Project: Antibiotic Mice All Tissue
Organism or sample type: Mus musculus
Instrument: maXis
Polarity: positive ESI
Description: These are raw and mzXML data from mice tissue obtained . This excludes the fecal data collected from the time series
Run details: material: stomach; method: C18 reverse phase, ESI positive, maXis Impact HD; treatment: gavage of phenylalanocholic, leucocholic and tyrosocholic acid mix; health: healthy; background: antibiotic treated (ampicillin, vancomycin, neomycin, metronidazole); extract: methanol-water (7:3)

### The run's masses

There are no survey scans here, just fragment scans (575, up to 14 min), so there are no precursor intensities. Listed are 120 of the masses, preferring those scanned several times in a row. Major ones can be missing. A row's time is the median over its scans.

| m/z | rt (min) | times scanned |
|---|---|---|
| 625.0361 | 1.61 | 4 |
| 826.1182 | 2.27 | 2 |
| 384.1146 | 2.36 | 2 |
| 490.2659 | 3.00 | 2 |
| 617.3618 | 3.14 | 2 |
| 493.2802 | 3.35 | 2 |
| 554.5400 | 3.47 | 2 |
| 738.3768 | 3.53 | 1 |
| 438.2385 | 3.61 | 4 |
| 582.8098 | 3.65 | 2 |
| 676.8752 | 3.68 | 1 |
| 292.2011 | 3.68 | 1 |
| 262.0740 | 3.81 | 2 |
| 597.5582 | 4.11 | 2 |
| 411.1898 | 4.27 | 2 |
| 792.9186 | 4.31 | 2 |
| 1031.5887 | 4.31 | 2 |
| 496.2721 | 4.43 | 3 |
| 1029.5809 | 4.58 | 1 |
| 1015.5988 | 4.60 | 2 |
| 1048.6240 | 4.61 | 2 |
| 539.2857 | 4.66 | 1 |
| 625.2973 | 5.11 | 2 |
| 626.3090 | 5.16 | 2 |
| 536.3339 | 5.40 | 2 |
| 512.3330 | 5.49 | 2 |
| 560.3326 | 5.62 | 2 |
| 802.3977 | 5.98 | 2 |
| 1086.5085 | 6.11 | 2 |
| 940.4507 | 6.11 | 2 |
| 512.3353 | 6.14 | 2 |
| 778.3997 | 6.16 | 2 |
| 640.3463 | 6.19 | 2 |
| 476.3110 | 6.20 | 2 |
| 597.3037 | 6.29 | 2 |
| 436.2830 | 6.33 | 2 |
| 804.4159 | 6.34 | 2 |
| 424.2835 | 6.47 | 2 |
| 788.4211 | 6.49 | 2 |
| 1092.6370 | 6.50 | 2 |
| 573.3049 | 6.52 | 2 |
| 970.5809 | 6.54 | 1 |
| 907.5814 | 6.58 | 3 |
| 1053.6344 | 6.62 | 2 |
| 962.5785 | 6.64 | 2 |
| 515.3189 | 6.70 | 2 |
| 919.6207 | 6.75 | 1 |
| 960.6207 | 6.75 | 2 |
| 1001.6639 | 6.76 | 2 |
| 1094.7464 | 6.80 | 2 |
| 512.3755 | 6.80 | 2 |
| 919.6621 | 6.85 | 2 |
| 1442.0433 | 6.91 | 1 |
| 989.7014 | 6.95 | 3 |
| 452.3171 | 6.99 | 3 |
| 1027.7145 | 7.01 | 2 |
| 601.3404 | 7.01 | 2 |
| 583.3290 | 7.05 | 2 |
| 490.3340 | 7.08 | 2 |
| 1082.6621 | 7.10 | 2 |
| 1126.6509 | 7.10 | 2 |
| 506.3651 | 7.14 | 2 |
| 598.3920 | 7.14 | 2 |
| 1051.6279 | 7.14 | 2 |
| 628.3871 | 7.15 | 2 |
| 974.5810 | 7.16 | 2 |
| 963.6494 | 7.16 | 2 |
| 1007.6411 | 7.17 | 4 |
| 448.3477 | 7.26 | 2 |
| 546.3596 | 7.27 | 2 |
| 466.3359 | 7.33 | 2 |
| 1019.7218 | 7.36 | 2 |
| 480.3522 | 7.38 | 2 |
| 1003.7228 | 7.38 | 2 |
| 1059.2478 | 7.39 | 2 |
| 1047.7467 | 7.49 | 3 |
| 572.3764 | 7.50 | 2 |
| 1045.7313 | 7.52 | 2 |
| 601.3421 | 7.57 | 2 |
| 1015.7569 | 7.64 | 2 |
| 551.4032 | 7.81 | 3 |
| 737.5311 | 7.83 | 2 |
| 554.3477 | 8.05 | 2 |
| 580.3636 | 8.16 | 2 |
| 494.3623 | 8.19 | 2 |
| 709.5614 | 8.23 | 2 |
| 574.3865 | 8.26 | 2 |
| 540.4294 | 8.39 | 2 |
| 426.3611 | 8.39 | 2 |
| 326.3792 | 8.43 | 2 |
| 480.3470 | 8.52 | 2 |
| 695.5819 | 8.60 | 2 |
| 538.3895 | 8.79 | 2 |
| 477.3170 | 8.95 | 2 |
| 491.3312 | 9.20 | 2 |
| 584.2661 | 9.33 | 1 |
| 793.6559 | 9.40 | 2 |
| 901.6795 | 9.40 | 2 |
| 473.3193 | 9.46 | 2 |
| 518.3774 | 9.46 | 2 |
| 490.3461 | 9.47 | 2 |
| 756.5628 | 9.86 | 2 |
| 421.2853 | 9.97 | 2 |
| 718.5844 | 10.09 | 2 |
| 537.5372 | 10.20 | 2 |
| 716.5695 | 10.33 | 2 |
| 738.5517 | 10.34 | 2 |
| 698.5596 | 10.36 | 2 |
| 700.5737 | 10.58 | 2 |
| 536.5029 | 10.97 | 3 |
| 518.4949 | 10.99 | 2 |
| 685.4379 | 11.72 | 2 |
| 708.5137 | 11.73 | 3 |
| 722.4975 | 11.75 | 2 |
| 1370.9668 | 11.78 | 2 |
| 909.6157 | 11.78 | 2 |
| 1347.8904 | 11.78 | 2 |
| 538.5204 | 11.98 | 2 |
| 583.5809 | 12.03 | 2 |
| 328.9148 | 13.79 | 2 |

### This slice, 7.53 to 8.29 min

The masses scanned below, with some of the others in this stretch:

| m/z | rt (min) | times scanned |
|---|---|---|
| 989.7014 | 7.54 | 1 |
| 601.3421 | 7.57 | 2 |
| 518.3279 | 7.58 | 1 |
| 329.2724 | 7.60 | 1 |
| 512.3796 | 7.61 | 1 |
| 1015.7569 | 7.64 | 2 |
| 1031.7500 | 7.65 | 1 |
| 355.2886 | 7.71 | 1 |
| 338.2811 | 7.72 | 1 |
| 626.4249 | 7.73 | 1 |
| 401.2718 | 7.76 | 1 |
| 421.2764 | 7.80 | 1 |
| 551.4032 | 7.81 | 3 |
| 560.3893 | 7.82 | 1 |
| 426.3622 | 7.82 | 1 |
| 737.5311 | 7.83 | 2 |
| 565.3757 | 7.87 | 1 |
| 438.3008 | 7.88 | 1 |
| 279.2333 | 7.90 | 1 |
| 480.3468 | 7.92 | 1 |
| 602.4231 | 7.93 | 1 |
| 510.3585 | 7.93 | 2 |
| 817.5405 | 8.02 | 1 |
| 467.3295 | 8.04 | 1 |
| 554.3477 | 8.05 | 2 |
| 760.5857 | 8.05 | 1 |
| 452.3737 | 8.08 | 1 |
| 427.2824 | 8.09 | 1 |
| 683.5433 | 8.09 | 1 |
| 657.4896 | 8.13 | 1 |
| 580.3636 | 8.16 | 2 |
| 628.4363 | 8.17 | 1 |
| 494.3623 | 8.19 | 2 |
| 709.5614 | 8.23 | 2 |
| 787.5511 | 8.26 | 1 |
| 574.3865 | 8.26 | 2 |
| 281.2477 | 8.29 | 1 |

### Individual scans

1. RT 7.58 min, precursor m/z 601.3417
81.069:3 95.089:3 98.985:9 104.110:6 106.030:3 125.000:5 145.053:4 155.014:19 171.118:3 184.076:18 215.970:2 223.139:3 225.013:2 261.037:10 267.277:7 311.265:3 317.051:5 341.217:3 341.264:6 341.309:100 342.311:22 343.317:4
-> Ion formula C27H54O12P+; adduct and structure open.

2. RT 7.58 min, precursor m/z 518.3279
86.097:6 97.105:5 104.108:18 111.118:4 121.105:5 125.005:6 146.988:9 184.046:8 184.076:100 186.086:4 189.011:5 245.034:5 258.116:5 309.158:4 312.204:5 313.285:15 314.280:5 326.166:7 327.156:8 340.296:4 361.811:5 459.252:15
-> Tentatively the lipid LPC 18:3 (C26H48NO7P, [M+H]+).
Fragment ions:
- 86.097 = C5H12N+
- 104.108 = C5H14NO+
- 111.118 = C8H15+
- 184.076 = C12H10NO+
- 245.034 = C13H10O3P+
- 313.285 = C23H37+
- 327.156 = C13H28O7P+
- 459.252 = C23H40O7P+ (C3H9N lost)

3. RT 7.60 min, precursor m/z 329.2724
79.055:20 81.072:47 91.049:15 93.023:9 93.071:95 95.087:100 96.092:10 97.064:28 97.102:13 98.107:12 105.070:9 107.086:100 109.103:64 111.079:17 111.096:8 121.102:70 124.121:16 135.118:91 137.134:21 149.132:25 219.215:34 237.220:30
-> Probably MG 16:1, C19H36O4, as [M+H]+.
Fragment ions:
- 79.055 = C6H7+
- 93.071 = C7H9+
- 95.087 = C7H11+
- 97.064 = C6H9O+
- 97.102 = C7H13+
- 105.070 = C8H9+
- 107.086 = C8H11+
- 111.079 = C7H11O+
- 121.102 = C9H13+
- 135.118 = C10H15+
- 137.134 = C10H17+
- 149.132 = C11H17+
- 237.220 = C16H29O+ (C3H8O3 lost)

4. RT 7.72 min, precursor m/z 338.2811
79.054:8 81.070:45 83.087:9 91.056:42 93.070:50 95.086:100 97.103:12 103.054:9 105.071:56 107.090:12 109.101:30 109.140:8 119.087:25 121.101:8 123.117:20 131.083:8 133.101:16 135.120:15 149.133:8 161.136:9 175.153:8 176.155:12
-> By mass alone: 149.133 C11H17+, 95.086 C7H11+, 93.070 C7H9+, 83.087 C6H11+. Tentative formulas, best first: C19H36N3O2+ 0.26; C24H36N+ 0.11. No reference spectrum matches.

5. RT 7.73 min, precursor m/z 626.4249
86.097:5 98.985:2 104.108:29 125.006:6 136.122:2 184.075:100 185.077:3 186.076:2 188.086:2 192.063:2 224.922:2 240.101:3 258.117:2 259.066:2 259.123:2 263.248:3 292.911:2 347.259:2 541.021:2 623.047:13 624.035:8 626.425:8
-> By mass alone: 104.108 C5H14NO+, 86.097 C5H12N+. No formula scored well. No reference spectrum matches.

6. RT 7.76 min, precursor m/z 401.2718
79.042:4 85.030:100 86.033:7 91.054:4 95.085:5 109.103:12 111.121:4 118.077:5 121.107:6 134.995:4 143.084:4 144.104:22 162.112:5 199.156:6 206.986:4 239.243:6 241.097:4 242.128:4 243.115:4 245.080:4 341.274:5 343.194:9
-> Tentatively the lipid MG 20:4 (C23H38O4, [M+Na]+). Another ion of the same compound would help confirm this.
Fragment ions:
- 85.030 = C4H5O2+
- 109.103 = C8H13+

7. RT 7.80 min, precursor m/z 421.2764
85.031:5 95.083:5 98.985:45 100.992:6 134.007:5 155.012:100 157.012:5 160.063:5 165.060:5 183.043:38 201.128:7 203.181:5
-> Best ion formula, uncertain: C21H42O6P+.

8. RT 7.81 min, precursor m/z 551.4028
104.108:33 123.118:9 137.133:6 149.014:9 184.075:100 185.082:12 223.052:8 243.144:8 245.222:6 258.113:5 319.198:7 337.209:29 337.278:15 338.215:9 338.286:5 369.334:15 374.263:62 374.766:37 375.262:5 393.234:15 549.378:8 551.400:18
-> By mass alone: 123.118 C9H15+, 104.108 C5H14NO+. No formula scored well. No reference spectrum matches.

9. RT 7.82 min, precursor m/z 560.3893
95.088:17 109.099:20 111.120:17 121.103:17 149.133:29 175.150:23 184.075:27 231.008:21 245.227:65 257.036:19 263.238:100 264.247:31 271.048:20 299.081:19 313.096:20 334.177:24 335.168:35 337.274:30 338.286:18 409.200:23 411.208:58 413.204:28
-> By mass alone: 149.133 C11H17+, 121.103 C9H13+. No formula scored well. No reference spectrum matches.

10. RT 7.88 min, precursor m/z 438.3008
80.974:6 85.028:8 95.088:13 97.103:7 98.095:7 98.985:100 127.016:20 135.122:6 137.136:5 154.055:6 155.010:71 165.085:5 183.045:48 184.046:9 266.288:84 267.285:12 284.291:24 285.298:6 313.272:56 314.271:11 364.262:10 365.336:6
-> Likely formula C21H44NO6P ([M+H]+, ion C21H45NO6P+). Class: Glycerophospholipids.
Fragment ions:
- 80.974 = H2O3P+
- 85.028 = C4H5O2+
- 97.103 = C7H13+
- 98.095 = C6H12N+
- 98.985 = H4O4P+
- 155.010 = C3H8O5P+
- 284.291 = C18H38NO+
- 313.272 = C19H37O3+
- 314.271 = C18H36NO3+
- 364.262 = C18H39NO4P+ (C3H6O2 lost)

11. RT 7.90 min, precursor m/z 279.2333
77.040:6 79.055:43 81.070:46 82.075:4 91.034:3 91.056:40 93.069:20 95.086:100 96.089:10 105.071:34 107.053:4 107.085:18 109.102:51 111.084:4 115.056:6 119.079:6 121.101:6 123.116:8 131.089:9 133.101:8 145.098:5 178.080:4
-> Probably FA 18:3, C18H30O2, as [M+H]+.
Fragment ions:
- 77.040 = C6H5+
- 79.055 = C6H7+
- 81.070 = C6H9+
- 91.056 = C7H7+
- 93.069 = C7H9+
- 95.086 = C7H11+
- 105.071 = C8H9+
- 107.085 = C8H11+
- 109.102 = C8H13+
- 115.056 = C9H7+
- 121.101 = C9H13+
- 123.116 = C9H15+
- 133.101 = C10H13+

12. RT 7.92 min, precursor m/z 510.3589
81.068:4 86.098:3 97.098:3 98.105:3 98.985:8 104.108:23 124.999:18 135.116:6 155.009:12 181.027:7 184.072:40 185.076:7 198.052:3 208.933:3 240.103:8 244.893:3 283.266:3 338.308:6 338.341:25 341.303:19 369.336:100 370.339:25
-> Best ion formula, uncertain: C25H53NO7P+. Class: Glycerophospholipids.
Fragment ions:
- 98.985 = H4O4P+
- 104.108 = C5H14NO+
- 124.999 = C2H6O4P+
- 135.116 = C10H15+
- 155.009 = C3H8O5P+
- 184.072 = C5H15NO4P+
- 338.341 = C22H44NO+
- 341.303 = C21H41O3+
- 369.336 = C23H45O3+

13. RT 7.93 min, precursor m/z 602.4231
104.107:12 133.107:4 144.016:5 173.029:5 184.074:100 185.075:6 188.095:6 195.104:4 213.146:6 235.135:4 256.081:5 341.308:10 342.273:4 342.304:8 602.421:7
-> Likely formula C32H60NO7P ([M+H]+, ion C32H61NO7P+). This scan alone may not settle the call.
Fragment ions:
- 104.107 = C5H14NO+
- 213.146 = C12H21O3+
- 602.421 = C32H61NO7P+ precursor

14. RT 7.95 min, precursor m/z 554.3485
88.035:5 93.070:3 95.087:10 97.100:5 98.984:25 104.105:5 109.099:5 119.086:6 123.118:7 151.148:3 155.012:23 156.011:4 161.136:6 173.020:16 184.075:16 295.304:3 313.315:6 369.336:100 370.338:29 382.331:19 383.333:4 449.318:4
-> Probably LPS 20:0, C26H52NO9P, as [M+H]+.
Fragment ions:
- 97.100 = C7H13+
- 98.984 = H4O4P+
- 104.105 = C5H14NO+
- 109.099 = C8H13+
- 119.086 = C9H11+
- 123.118 = C9H15+
- 173.020 = C3H10O6P+
- 369.336 = C23H45O3+
- 382.331 = C23H44NO3+

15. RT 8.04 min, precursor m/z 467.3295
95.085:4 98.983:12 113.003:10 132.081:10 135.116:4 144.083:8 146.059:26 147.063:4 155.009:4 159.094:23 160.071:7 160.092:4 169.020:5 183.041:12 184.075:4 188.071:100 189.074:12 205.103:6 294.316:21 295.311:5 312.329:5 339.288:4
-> Tentatively the lipid FA 18:2 amide of tryptophan (C29H42N2O3, [M+H]+).
Fragment ions:
- 95.085 = C7H11+
- 132.081 = C9H10N+
- 135.116 = C10H15+
- 146.059 = C9H8NO+
- 188.071 = C11H10NO2+
- 205.103 = C16H13+
- 339.288 = C21H39O3+

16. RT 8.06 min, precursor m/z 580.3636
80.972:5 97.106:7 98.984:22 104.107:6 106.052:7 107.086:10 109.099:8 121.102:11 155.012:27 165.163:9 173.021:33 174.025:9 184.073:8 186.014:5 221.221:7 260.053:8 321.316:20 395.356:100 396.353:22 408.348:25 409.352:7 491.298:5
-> Likely formula C28H54NO9P ([M+H]+, ion C28H55NO9P+). Class: Glycerophospholipids.
Fragment ions:
- 80.972 = H2O3P+
- 98.984 = H4O4P+
- 104.107 = C5H14NO+
- 107.086 = C8H11+
- 121.102 = C9H13+
- 165.163 = C12H21+
- 173.021 = C3H10O6P+
- 184.073 = C5H15NO4P+
- 186.014 = C3H9NO6P+
- 321.316 = C22H41O+
- 395.356 = C25H47O3+
- 408.348 = C25H46NO3+

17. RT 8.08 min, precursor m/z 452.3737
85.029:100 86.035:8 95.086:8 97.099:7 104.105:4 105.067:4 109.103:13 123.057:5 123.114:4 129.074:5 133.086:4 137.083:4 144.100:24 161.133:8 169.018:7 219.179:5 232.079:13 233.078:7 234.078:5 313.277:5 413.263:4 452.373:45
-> Ion formula C27H50NO4+; adduct and structure open.
Fragment ions:
- 85.029 = C4H5O2+
- 95.086 = C7H11+
- 97.099 = C7H13+
- 104.105 = C5H14NO+
- 109.103 = C8H13+
- 144.100 = C7H14NO2+
- 161.133 = C12H17+
- 313.277 = C19H37O3+
- 452.373 = C27H50NO4+ precursor

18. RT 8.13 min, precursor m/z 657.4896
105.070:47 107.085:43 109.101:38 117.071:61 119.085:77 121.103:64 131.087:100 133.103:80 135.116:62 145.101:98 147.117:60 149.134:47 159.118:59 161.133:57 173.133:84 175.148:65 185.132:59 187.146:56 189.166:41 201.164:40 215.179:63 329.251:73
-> Ion formula C44H65O4+; adduct and structure open. Class: Fatty Acyls.
Fragment ions:
- 105.070 = C8H9+
- 107.085 = C8H11+
- 109.101 = C8H13+
- 117.071 = C9H9+
- 119.085 = C9H11+
- 121.103 = C9H13+
- 133.103 = C10H13+
- 135.116 = C10H15+
- 145.101 = C11H13+
- 147.117 = C11H15+
- 149.134 = C11H17+
- 159.118 = C12H15+
- 161.133 = C12H17+
- 173.133 = C13H17+
- 175.148 = C13H19+
- 185.132 = C14H17+
- 189.166 = C14H21+
- 201.164 = C15H21+
- 215.179 = C16H23+
- 329.251 = C22H33O2+

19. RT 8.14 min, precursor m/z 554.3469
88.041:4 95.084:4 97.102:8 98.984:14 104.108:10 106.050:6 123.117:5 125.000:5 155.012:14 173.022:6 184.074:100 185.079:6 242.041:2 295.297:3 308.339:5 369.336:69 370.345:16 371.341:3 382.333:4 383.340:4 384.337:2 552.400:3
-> Probably LPS 20:0, C26H52NO9P, as [M+H]+.
Fragment ions:
- 95.084 = C7H11+
- 97.102 = C7H13+
- 98.984 = H4O4P+
- 104.108 = C5H14NO+
- 106.050 = C3H8NO3+
- 123.117 = C9H15+
- 125.000 = C2H6O4P+
- 369.336 = C23H45O3+
- 382.333 = C23H44NO3+

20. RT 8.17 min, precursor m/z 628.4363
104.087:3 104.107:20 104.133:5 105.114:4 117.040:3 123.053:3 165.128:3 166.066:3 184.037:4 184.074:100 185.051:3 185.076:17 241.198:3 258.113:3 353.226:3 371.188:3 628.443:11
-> Probably LPC 26:4, C34H62NO7P, as [M+H]+.
Fragment ions:
- 104.107 = C5H14NO+

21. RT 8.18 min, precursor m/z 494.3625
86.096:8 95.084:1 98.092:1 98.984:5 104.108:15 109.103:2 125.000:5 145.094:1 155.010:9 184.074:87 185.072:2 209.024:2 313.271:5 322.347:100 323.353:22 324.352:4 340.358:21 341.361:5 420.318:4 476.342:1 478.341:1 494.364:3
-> Likely formula C25H52NO6P ([M+H]+, ion C25H53NO6P+).
Fragment ions:
- 86.096 = C5H12N+
- 98.984 = H4O4P+
- 104.108 = C5H14NO+
- 125.000 = C2H6O4P+
- 155.010 = C3H8O5P+
- 313.271 = C19H37O3+
- 322.347 = C22H44N+
- 340.358 = C22H46NO+
- 494.364 = C25H53NO6P+ precursor

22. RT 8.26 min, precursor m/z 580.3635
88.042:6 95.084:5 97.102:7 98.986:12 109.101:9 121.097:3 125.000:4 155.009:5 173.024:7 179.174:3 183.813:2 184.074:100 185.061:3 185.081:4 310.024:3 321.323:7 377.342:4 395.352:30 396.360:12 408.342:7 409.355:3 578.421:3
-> Tentatively the lipid LPS 22:1 (C28H54NO9P, [M+H]+).
Fragment ions:
- 95.084 = C7H11+
- 97.102 = C7H13+
- 109.101 = C8H13+
- 125.000 = C2H6O4P+
- 155.009 = C3H8O5P+
- 185.081 = C9H13O4+
- 377.342 = C25H45O2+
- 395.352 = C25H47O3+

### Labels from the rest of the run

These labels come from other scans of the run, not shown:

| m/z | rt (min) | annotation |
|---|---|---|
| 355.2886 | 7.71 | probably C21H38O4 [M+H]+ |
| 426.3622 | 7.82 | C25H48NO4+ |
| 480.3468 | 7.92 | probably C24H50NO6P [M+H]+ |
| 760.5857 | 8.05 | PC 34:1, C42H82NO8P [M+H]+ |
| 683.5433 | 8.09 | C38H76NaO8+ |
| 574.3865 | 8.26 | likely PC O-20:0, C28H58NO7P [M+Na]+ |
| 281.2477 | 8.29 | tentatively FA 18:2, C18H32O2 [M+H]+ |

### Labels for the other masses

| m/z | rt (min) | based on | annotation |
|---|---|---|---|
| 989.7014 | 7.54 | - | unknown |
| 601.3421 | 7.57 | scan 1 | probably C27H54O12P+ |
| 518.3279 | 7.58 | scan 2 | tentatively LPC 18:3, C26H48NO7P [M+H]+ |
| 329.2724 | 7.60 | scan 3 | likely MG 16:1, C19H36O4 [M+H]+ |
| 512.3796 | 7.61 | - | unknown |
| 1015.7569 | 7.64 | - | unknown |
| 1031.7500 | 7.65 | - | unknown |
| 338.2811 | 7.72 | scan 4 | unknown |
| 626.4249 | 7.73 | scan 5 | unknown |
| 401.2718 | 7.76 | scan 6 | tentatively MG 20:4, C23H38O4 [M+Na]+ |
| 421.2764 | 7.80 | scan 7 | tentatively C21H42O6P+ |
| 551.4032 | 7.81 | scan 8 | unknown |
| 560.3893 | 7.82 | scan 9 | unknown |
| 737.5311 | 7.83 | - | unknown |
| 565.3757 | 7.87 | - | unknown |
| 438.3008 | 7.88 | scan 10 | probably C21H44NO6P [M+H]+ |
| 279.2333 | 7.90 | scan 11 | likely FA 18:3, C18H30O2 [M+H]+ |
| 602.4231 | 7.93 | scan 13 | probably C32H60NO7P [M+H]+ |
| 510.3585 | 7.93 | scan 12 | tentatively C25H53NO7P+ |
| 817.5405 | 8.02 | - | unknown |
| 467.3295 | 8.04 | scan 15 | tentatively FA 18:2 amide of tryptophan, C29H42N2O3 [M+H]+ |
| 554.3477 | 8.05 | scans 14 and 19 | likely LPS 20:0, C26H52NO9P [M+H]+ |
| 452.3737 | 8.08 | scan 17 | C27H50NO4+ |
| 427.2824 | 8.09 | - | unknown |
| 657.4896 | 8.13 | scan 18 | C44H65O4+ |
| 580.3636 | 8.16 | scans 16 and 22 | tentatively LPS 22:1, C28H54NO9P [M+H]+ |
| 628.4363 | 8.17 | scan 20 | likely LPC 26:4, C34H62NO7P [M+H]+ |
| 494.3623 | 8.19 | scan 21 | probably C25H52NO6P [M+H]+ |
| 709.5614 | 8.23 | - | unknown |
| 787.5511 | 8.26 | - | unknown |